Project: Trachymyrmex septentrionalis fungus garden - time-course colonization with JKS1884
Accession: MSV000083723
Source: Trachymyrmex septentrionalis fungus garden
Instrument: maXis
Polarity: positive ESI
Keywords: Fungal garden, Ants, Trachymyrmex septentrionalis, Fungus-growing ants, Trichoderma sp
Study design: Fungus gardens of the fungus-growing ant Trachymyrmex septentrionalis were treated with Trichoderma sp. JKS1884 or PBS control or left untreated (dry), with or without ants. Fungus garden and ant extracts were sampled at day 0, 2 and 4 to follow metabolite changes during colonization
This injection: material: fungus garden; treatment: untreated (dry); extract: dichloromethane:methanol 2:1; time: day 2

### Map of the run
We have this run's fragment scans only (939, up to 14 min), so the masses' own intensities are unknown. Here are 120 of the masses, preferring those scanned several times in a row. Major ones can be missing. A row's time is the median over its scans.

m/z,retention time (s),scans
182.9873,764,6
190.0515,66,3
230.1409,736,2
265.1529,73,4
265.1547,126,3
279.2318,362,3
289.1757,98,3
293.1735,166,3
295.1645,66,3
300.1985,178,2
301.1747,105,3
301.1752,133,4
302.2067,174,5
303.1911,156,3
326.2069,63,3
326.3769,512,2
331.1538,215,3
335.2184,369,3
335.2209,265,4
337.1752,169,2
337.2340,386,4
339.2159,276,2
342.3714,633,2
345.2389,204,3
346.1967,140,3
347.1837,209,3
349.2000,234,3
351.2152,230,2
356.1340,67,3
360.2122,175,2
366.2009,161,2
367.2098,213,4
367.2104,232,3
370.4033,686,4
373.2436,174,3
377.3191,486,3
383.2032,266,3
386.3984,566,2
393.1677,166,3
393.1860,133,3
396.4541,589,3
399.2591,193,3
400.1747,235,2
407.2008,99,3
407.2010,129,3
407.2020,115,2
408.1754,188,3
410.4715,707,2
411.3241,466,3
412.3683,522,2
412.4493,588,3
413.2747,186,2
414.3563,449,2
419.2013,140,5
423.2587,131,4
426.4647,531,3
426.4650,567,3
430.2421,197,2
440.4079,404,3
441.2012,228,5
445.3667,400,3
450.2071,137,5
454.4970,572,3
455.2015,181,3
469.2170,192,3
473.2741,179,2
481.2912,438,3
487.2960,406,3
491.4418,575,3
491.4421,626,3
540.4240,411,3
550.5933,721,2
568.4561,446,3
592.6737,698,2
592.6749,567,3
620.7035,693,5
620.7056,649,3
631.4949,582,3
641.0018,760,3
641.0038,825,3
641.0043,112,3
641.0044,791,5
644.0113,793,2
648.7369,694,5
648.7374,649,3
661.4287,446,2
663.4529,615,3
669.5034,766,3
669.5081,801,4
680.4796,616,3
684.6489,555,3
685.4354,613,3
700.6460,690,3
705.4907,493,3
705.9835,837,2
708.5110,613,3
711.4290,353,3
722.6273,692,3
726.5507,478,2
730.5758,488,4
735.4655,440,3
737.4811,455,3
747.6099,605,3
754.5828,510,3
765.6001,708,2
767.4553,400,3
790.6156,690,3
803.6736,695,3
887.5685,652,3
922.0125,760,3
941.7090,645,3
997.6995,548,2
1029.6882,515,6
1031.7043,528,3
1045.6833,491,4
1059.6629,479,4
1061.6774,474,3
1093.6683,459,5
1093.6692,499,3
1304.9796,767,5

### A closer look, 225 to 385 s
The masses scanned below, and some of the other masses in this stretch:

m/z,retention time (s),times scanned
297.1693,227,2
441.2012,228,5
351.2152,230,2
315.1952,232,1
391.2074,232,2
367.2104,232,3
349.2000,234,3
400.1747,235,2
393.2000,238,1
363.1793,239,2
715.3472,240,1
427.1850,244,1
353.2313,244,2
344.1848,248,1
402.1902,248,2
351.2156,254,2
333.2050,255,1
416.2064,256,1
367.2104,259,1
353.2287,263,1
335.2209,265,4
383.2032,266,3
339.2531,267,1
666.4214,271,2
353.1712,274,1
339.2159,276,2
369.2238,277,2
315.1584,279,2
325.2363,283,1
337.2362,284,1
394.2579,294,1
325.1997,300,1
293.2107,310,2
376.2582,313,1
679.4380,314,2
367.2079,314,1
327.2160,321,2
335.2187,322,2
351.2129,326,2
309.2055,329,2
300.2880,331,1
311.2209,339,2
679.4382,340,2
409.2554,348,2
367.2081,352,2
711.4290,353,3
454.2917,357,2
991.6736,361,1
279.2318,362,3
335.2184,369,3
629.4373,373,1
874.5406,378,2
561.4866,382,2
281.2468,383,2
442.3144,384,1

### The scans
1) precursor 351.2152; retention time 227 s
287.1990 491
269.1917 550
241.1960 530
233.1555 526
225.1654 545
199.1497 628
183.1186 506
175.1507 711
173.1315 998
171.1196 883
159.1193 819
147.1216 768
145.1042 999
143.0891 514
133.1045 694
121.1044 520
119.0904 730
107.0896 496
Composition C20H31O5+; not identified further. A better scan would help confirm this.

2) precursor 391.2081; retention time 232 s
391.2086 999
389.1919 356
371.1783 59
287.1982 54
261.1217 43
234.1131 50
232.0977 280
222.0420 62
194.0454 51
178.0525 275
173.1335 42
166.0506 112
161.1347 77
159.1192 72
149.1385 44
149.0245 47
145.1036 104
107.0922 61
Tentative composition C20H32NaO6+. A better scan would help confirm this.

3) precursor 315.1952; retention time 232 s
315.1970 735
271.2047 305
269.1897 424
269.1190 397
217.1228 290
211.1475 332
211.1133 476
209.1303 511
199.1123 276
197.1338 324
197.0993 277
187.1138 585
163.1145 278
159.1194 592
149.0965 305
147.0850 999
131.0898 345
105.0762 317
Composition C20H27O3+; not identified further.

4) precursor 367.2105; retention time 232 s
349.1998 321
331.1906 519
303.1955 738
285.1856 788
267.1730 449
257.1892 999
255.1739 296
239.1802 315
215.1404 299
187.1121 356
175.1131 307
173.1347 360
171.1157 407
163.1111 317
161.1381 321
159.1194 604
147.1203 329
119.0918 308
Composition C20H31O6+; not identified further. A better scan would help confirm this.

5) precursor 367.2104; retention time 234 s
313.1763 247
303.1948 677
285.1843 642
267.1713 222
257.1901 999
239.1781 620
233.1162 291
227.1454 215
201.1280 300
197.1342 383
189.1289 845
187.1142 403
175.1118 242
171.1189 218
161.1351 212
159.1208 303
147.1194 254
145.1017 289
Composition C20H31O6+; not identified further. A better scan would help confirm this.

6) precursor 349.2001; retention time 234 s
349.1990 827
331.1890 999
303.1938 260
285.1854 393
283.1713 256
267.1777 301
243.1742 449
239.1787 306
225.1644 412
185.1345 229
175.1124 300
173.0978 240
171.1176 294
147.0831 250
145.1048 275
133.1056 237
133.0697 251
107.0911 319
Losses from the precursor: CH2O2 + H2O to 285.1854. Fragments with one fitting formula: 171.1176 C13H15+. No confident formula. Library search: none.

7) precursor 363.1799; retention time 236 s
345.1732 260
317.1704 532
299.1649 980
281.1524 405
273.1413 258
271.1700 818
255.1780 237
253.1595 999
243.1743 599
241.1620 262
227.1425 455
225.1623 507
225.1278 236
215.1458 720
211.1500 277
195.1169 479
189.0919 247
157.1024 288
Ion C20H27O6+, likely [M+H]+ of C20H26O6; structure open. Confidence 0.92.
Peak formulas, by exact mass: 345.1732 = C20H25O5+; 299.1649 = C19H23O3+; 271.1700 = C18H23O2+; 253.1595 = C18H21O+; 243.1743 = C17H23O+; 225.1278 = C16H17O+; 211.1500 = C16H19+; 195.1169 = C15H15+; 189.0919 = C12H13O2+; 157.1024 = C12H13+
Structure candidates for C20H26O6 [M+H]+, most likely first: Gibberellin A36, C=C1CC23CC1CCC2C1(C=O)CCC(O)C(C)(C(=O)O)C1C3C(=O)O, p=0.06; Gibberellin A19, C=C1CC23CC1(O)CCC2C1(C=O)CCCC(C)(C(=O)O)C1C3C(=O)O, p=0.04; CC1C(=O)C23CC1CCC2C12COC(=O)C1C(C)(C)C(O)CC2OC3=O, p=0.04; none of these, p=0.86

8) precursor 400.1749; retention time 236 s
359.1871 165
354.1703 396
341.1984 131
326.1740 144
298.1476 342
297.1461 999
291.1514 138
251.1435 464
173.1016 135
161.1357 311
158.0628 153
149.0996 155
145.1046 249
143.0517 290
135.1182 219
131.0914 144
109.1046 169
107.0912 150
Composition C22H26NO6+; not identified further. A better scan would help confirm this. Some main peaks are unassigned, so the spectrum may be mixed.

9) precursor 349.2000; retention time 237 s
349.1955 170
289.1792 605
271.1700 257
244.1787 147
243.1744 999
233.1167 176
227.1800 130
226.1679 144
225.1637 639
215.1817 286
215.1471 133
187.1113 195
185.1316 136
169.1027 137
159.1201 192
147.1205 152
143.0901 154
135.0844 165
Tentative composition C20H29O5+. A better scan would help confirm this.

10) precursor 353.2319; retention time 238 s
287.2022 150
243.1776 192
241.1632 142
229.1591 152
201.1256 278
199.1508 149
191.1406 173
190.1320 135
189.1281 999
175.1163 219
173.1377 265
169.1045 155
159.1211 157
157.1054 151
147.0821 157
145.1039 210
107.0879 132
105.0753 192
Ion C20H33O5+, likely [M+H]+ of C20H32O5; structure open. Some main peaks are unassigned, so the spectrum may be mixed.

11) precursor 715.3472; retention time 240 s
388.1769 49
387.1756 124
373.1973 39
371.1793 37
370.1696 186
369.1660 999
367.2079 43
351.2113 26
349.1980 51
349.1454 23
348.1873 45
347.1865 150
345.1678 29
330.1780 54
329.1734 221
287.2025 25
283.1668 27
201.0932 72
Tentative composition C40H52NaO10+. Confidence 0.81.
Peak formulas, by exact mass: 369.1660 = C29H21+; 367.2079 = C27H27O+; 329.1734 = C18H26NaO4+; 201.0932 = C13H13O2+

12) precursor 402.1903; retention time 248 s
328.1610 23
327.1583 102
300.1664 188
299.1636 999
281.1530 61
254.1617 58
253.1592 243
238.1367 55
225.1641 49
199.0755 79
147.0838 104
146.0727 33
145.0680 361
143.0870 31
Tentative composition C22H28NO6+. A better scan would help confirm this.

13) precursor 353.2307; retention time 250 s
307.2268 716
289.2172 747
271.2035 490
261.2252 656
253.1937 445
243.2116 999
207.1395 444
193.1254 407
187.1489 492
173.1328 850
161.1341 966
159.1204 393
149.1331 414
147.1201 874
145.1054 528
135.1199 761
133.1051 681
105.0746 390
Composition C20H33O5+; not identified further. A better scan would help confirm this.

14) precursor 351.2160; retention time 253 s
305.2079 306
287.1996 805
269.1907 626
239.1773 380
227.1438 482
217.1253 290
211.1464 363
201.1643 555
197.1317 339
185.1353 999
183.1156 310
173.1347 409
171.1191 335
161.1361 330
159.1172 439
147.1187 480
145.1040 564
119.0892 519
Composition C20H31O5+; not identified further. A better scan would help confirm this.

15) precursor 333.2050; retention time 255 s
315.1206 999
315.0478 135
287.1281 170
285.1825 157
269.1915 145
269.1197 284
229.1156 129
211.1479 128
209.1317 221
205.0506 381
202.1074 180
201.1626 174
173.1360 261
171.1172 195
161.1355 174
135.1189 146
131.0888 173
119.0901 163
Ion C20H29O4+, likely [M+H]+ of C20H28O4; structure open. Some main peaks are unassigned, so the spectrum may be mixed.

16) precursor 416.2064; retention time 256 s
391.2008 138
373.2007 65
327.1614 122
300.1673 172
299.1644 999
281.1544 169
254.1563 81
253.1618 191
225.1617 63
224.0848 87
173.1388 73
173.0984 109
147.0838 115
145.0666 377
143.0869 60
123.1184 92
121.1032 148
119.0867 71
Tentative composition C23H30NO6+. Confidence 0.73.
Peak formulas, by exact mass: 391.2008 = C21H29NO6+•; 373.2007 = C22H29O5+; 327.1614 = C20H23O4+; 299.1644 = C19H23O3+; 281.1544 = C19H21O2+; 254.1563 = C17H20NO+; 145.0666 = C10H9O+; 143.0869 = C11H11+; 123.1184 = C9H15+; 119.0867 = C9H11+

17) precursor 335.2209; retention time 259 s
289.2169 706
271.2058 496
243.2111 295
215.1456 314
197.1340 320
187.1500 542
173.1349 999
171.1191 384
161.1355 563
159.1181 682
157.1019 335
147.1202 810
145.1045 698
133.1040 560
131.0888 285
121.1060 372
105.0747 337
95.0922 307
Composition C20H31O4+; not identified further. A better scan would help confirm this. Some main peaks are unassigned, so the spectrum may be mixed.

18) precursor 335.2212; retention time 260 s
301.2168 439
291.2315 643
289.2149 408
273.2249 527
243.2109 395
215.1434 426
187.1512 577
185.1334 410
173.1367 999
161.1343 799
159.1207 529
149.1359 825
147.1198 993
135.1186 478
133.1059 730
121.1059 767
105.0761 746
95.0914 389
Composition C20H31O4+; not identified further. A better scan would help confirm this. Some main peaks are unassigned, so the spectrum may be mixed.

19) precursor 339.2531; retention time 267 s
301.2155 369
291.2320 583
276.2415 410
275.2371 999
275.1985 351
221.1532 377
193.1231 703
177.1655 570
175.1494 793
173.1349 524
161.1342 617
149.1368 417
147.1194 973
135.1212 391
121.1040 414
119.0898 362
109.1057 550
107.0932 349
Composition C20H35O4+; not identified further. Another ion of the same compound would help confirm this.

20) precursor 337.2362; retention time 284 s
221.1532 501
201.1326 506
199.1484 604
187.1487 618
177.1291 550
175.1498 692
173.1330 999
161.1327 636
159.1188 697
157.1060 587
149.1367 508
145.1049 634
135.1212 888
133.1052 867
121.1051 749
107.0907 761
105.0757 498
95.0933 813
Composition C20H33O4+; not identified further. Some main peaks are unassigned, so the spectrum may be mixed.

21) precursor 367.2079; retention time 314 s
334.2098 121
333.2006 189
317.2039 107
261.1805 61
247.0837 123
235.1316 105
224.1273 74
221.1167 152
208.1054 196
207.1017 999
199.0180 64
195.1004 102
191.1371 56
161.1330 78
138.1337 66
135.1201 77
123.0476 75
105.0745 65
Tentative composition C18H32NaO6+. A better scan would help confirm this. Some main peaks are unassigned, so the spectrum may be mixed.

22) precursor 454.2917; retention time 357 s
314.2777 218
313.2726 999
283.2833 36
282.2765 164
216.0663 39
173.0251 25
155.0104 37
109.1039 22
LPE 16:0, C21H44NO7P, [M+H]+; lysophosphatidylethanolamine by its class-specific fragments.

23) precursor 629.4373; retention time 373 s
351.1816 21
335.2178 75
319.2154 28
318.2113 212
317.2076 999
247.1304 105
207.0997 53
Tentative composition C36H62NaO7+. Another ion of the same compound would help confirm this.

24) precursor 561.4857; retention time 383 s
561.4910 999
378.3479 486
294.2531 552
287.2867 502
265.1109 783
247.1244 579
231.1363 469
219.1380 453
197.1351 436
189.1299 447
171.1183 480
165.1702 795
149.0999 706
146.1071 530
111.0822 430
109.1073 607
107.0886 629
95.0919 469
Tentative composition C36H65O4+. A better scan would help confirm this.

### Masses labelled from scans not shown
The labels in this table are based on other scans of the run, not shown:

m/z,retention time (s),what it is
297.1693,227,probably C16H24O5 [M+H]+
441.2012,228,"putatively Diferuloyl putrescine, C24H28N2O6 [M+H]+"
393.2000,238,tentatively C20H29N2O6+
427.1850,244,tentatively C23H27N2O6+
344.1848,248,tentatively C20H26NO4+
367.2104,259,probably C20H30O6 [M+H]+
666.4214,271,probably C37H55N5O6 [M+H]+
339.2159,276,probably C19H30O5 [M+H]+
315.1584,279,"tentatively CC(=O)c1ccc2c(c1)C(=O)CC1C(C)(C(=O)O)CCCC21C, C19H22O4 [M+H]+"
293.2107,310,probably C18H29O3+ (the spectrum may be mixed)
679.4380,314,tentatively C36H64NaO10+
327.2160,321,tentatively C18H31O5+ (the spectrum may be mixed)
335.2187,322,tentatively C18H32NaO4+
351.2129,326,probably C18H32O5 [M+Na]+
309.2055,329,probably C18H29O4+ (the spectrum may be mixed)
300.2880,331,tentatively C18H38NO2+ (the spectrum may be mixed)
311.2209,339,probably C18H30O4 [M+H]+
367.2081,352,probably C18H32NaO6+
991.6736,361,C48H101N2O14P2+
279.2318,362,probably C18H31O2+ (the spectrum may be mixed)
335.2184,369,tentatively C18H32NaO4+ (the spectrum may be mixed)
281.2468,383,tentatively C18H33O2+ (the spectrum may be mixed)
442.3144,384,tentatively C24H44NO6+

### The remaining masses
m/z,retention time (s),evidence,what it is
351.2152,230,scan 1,probably C20H31O5+
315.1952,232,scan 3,probably C20H27O3+
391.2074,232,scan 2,tentatively C20H32NaO6+
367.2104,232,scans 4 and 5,probably C20H31O6+
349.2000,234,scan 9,tentatively C20H29O5+
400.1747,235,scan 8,probably C22H26NO6+ (the spectrum may be mixed)
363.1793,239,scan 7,probably C20H26O6 [M+H]+
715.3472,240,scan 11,tentatively C40H52NaO10+
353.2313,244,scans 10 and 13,probably C20H32O5 [M+H]+ (the spectrum may be mixed)
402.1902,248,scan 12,tentatively C22H28NO6+
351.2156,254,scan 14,probably C20H31O5+
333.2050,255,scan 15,probably C20H28O4 [M+H]+ (the spectrum may be mixed)
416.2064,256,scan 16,tentatively C23H30NO6+
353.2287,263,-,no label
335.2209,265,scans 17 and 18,probably C20H31O4+ (the spectrum may be mixed)
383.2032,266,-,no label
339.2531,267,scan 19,probably C20H35O4+
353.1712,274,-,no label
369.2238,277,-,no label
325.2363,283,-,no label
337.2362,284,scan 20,probably C20H33O4+ (the spectrum may be mixed)
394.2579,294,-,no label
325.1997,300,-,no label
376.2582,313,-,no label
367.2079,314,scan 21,tentatively C18H32NaO6+ (the spectrum may be mixed)
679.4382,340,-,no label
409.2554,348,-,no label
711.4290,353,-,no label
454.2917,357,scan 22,"LPE 16:0, C21H44NO7P [M+H]+"
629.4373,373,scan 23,tentatively C36H62NaO7+
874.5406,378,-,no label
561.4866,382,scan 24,tentatively C36H65O4+